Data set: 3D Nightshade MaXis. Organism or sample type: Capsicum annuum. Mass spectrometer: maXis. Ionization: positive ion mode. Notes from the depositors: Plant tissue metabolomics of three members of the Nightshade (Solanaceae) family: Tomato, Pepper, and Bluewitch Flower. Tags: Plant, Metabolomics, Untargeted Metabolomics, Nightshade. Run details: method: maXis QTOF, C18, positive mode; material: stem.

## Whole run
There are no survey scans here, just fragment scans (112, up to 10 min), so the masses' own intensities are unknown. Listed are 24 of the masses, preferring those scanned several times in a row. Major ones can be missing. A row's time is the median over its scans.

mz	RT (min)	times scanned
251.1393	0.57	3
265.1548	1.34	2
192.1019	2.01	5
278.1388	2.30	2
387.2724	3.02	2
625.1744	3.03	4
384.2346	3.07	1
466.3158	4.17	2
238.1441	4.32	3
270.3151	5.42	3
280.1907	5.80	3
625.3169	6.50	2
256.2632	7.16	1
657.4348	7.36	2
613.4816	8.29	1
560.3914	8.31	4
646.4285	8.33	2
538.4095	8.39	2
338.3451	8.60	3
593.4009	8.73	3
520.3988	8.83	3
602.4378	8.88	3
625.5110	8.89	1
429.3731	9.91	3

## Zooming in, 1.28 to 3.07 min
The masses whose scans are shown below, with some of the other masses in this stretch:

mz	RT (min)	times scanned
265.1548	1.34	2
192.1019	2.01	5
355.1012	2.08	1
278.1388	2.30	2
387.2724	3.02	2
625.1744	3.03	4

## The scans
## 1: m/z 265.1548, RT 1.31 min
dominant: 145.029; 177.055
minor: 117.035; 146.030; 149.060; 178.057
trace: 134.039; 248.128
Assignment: Feruloylputrescine, C14H20N2O3, [M+H]+, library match (level 2). SMILES COc1cc(C=CC(=O)NCCCCN)ccc1O.
Peaks: 248.128 C14H18NO3+ (NH3 lost) | 177.055 C10H9O3+ feruloyl acylium | 149.060 C9H9O2+ (piece *C=Cc1ccc(O)c(OC)c1) | 145.029 C9H5O2+

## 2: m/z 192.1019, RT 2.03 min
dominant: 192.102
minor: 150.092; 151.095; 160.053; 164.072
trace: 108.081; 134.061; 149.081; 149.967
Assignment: Ion formula C11H14NO2+; adduct and structure open. Confidence 1.00.
Peaks: 192.102 C11H14NO2+ precursor | 164.072 C9H10NO2+ (C2H4 lost) | 150.092 C9H12NO+ (C2H2O lost) | 134.061 C8H8NO+ (C3H6O lost) | 108.081 C7H10N+ (C4H4O2 lost)

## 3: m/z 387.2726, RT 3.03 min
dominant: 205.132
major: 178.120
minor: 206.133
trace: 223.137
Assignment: Ion formula C20H36N4NaO2+; adduct and structure open. Confidence 0.98.
Peaks: 205.132 C10H18N2NaO+ (C10H18N2O lost) | 178.120 C9H17NNaO+

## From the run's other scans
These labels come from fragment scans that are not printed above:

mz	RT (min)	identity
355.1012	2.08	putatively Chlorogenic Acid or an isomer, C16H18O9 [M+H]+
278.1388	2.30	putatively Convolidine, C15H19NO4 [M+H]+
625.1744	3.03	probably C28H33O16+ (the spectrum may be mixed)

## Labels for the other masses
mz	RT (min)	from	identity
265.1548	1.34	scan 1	putatively Feruloylputrescine, C14H20N2O3 [M+H]+
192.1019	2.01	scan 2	C11H14NO2+
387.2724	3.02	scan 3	C20H36N4NaO2+